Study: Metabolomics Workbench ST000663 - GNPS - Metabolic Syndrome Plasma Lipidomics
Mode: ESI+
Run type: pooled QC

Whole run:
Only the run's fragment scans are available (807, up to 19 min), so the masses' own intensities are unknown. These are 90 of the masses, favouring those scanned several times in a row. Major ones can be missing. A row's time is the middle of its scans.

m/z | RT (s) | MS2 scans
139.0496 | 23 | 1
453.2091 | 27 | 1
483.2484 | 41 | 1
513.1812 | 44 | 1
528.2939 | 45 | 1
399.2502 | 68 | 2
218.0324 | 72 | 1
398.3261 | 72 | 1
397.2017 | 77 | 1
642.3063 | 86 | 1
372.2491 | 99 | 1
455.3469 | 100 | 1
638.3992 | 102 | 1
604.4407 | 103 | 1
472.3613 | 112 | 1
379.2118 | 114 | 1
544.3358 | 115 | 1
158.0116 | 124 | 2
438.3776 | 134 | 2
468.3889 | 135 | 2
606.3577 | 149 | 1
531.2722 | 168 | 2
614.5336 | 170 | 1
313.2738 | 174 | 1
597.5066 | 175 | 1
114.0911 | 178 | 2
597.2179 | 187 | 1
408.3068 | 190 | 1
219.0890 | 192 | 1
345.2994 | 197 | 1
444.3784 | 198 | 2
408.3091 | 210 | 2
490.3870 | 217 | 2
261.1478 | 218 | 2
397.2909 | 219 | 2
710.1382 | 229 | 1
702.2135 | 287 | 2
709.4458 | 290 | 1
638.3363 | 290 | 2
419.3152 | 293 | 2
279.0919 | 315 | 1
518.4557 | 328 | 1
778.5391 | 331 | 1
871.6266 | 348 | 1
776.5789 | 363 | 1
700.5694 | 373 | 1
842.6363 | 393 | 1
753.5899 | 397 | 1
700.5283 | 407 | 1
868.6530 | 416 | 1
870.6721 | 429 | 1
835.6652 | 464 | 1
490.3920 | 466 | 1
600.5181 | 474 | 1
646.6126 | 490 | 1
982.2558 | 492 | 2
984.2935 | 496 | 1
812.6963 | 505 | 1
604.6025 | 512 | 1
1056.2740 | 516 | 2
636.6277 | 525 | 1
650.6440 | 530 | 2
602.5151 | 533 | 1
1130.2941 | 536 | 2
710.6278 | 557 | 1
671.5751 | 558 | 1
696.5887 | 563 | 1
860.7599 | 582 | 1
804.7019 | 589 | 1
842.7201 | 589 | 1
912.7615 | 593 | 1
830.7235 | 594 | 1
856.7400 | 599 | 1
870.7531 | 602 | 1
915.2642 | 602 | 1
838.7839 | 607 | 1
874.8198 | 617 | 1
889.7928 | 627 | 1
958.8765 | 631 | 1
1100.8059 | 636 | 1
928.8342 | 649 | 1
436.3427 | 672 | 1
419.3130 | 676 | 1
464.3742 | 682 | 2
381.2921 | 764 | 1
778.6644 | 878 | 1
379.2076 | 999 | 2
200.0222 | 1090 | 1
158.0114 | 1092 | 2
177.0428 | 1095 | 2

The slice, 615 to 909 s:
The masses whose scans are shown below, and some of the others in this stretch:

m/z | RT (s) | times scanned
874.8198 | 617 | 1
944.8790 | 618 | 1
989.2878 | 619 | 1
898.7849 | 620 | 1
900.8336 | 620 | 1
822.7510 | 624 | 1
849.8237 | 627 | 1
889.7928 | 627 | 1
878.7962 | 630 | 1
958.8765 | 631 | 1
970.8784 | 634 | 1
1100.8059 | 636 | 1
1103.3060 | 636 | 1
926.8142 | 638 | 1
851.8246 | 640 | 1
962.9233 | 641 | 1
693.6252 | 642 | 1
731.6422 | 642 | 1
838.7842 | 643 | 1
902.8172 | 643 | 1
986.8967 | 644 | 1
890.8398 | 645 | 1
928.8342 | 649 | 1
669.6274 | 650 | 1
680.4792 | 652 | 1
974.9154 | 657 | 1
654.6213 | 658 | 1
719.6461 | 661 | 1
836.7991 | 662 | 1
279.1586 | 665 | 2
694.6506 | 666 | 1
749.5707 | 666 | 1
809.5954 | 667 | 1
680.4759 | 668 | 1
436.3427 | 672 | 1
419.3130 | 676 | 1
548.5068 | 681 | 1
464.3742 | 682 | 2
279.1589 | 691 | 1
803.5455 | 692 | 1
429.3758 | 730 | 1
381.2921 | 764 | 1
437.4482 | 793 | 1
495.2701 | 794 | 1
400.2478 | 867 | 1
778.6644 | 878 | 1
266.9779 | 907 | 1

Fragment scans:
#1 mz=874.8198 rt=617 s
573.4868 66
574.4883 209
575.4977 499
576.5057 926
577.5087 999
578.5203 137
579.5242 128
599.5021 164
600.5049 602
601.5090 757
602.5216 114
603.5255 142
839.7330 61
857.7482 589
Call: Best ion formula, uncertain: C56H108NO5+. Another ion of the same compound would help confirm this.

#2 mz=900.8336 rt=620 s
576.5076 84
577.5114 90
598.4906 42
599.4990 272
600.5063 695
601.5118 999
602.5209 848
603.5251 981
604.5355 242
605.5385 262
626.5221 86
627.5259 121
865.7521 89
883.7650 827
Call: Best ion formula, uncertain: C58H110NO5+. Another ion of the same compound would help confirm this.

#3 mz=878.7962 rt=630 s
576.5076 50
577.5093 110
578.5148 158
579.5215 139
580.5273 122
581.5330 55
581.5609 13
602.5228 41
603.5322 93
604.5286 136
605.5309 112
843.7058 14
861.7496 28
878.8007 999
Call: Best ion formula, uncertain: C55H106NO6+. What was isolated is the M+2 isotope of that ion.

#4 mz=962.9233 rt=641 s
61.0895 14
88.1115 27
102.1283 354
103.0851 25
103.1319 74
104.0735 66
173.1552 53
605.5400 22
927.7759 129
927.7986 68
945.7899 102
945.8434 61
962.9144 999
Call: By mass alone: 102.1283 C6H16N+, 88.1115 C5H14N+.

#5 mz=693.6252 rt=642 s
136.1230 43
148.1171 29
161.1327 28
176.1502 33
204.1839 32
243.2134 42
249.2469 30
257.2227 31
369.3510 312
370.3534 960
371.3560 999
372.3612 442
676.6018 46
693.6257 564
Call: Ranked ion formulas (unconfirmed): C46H81N2O2+ 0.17.

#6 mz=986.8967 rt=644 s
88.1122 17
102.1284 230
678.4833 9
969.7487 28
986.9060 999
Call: Best ion formula, uncertain: C63H118NO6+. What was isolated is the M+2 isotope of that ion.

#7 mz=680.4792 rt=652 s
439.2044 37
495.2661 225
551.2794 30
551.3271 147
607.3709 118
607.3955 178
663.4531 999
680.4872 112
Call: [M+NH4]+ of C42H63O4P; probably Tris(2,4-di-tert-butylphenyl)phosphate, CC(C)(C)c1ccc(OP(=O)(Oc2ccc(C(C)(C)C)cc2C(C)(C)C)Oc2ccc(C(C)(C)C)cc2C(C)(C)C)c(C(C)(C)C)c1 or a near isomer.
Peaks: 495.2661 C30H40O4P+; 551.3271 C34H48O4P+; 663.4531 C42H64O4P+ loss of NH3; 680.4872 C42H67NO4P+ precursor
Possible structures for C42H63O4P [M+NH4]+ (probability): Tris(2,4-di-tert-butylphenyl)phosphate, CC(C)(C)c1ccc(OP(=O)(Oc2ccc(C(C)(C)C)cc2C(C)(C)C)Oc2ccc(C(C)(C)C)cc2C(C)(C)C)c(C(C)(C)C)c1 (0.36); tris(3,5-ditert-butylphenyl) phosphate, CC(C)(C)c1cc(OP(=O)(Oc2cc(C(C)(C)C)cc(C(C)(C)C)c2)Oc2cc(C(C)(C)C)cc(C(C)(C)C)c2)cc(C(C)(C)C)c1 (0.04); not listed (0.60)

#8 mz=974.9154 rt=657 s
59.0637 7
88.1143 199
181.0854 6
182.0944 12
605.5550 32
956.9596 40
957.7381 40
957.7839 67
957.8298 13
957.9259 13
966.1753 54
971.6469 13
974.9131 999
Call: Best ion formula, uncertain: C62H120NO6+. A better scan would help confirm this.

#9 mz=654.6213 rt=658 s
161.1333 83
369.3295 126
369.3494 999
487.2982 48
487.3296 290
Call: [M+NH4]+ of CE 17:1, C44H76O2 (rule-based lipid annotation). Double-bond position and branching are not determined.
Peaks: 369.3494 C27H45+

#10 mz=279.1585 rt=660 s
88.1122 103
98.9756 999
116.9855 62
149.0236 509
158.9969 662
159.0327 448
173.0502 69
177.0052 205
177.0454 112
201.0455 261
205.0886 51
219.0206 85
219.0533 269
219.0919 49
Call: Reads as calcium adduct ion (CaC10H27N2O4+).

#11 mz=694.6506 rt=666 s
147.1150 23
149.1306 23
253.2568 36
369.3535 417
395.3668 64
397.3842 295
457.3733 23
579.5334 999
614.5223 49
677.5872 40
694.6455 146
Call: Best ion formula, uncertain: C47H84NO2+. A better scan would help confirm this.
Peaks: 395.3668 C29H47+; 397.3842 C29H49+; 579.5334 C40H69NO+•; 694.6455 C47H84NO2+ precursor

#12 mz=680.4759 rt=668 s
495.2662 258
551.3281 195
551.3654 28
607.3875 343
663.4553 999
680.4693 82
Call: [M+NH4]+ of C42H63O4P; probably Tris(2,4-di-tert-butylphenyl)phosphate, CC(C)(C)c1ccc(OP(=O)(Oc2ccc(C(C)(C)C)cc2C(C)(C)C)Oc2ccc(C(C)(C)C)cc2C(C)(C)C)c(C(C)(C)C)c1 or a near isomer.
Peaks: 495.2662 C30H40O4P+; 551.3281 C34H48O4P+; 607.3875 C38H56O4P+ loss of C4H11N; 663.4553 C42H64O4P+ loss of NH3
Possible structures for C42H63O4P [M+NH4]+ (probability): Tris(2,4-di-tert-butylphenyl)phosphate, CC(C)(C)c1ccc(OP(=O)(Oc2ccc(C(C)(C)C)cc2C(C)(C)C)Oc2ccc(C(C)(C)C)cc2C(C)(C)C)c(C(C)(C)C)c1 (0.36); tris(3,5-ditert-butylphenyl) phosphate, CC(C)(C)c1cc(OP(=O)(Oc2cc(C(C)(C)C)cc(C(C)(C)C)c2)Oc2cc(C(C)(C)C)cc(C(C)(C)C)c2)cc(C(C)(C)C)c1 (0.04); not listed (0.60)

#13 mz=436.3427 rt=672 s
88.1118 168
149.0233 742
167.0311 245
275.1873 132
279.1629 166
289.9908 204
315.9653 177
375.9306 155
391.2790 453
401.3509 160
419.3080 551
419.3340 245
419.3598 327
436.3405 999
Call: Best ion formula, uncertain: C26H46NO4+. Much of the strong signal is not assigned to this ion.

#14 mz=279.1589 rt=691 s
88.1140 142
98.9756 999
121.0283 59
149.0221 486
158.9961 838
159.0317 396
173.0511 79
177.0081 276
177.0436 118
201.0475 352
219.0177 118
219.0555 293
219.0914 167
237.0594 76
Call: Reads as calcium adduct ion (CaC10H27N2O4+).

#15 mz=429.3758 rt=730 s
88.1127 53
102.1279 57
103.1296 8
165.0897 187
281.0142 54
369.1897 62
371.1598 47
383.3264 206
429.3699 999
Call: By mass alone: 102.1279 C6H16N+, 88.1127 C5H14N+.

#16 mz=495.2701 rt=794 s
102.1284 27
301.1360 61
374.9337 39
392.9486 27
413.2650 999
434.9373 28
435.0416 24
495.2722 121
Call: Ranked ion formulas (unconfirmed): C25H39N2O8+ 0.14.

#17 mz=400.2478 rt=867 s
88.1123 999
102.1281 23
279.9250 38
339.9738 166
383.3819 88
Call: Ranked ion formulas (unconfirmed): C24H34NO4+ 0.55. Top candidate: [M+H]+ of C24H33NO4. By mass alone: 88.1123 C5H14N+.

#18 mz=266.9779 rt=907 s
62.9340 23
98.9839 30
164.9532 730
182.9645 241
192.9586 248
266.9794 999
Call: Likely inorganic or metal-containing ion.

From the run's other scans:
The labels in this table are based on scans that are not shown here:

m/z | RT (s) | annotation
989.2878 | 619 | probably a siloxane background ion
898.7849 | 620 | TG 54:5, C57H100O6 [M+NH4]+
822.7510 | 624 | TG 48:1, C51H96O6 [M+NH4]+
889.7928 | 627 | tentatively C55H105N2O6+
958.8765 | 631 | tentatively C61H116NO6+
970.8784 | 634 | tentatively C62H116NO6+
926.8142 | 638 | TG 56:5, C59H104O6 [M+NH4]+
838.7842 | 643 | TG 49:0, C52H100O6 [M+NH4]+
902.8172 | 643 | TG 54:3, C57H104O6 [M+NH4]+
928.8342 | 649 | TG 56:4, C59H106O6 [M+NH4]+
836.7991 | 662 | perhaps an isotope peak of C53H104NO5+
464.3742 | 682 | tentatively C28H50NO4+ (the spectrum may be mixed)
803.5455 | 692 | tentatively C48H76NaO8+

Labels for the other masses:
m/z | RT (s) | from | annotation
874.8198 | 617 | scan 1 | tentatively C56H108NO5+
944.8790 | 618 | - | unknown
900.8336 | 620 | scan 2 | tentatively C58H110NO5+
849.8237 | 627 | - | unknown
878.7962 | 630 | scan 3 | perhaps an isotope peak of C55H106NO6+
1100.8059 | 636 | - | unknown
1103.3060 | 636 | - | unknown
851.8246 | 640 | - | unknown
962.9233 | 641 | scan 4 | unknown
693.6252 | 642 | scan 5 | unknown
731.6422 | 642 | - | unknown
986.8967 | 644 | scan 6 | perhaps an isotope peak of C63H118NO6+
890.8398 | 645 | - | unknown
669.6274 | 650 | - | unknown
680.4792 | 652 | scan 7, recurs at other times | likely Tris(2,4-di-tert-butylphenyl)phosphate or an isomer, C42H63O4P [M+NH4]+, usually a lab contaminant (perhaps background, or a peak's tail)
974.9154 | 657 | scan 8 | tentatively C62H120NO6+
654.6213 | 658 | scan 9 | CE 17:1, C44H76O2 [M+NH4]+
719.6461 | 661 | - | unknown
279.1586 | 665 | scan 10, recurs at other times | probably a calcium adduct ion (perhaps background, or a peak's tail)
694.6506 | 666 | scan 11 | tentatively C47H84NO2+
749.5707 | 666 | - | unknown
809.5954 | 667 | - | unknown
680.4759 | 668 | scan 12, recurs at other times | likely Tris(2,4-di-tert-butylphenyl)phosphate or an isomer, C42H63O4P [M+NH4]+, usually a lab contaminant (perhaps background, or a peak's tail)
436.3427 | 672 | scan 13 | tentatively C26H46NO4+ (the spectrum may be mixed)
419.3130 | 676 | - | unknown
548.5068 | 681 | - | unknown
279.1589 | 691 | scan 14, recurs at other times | probably a calcium adduct ion (perhaps background, or a peak's tail)
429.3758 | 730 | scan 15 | unknown
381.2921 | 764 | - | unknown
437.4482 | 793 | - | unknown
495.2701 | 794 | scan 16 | unknown
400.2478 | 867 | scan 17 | unknown
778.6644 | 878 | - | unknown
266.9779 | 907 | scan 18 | probably an inorganic or metal-containing ion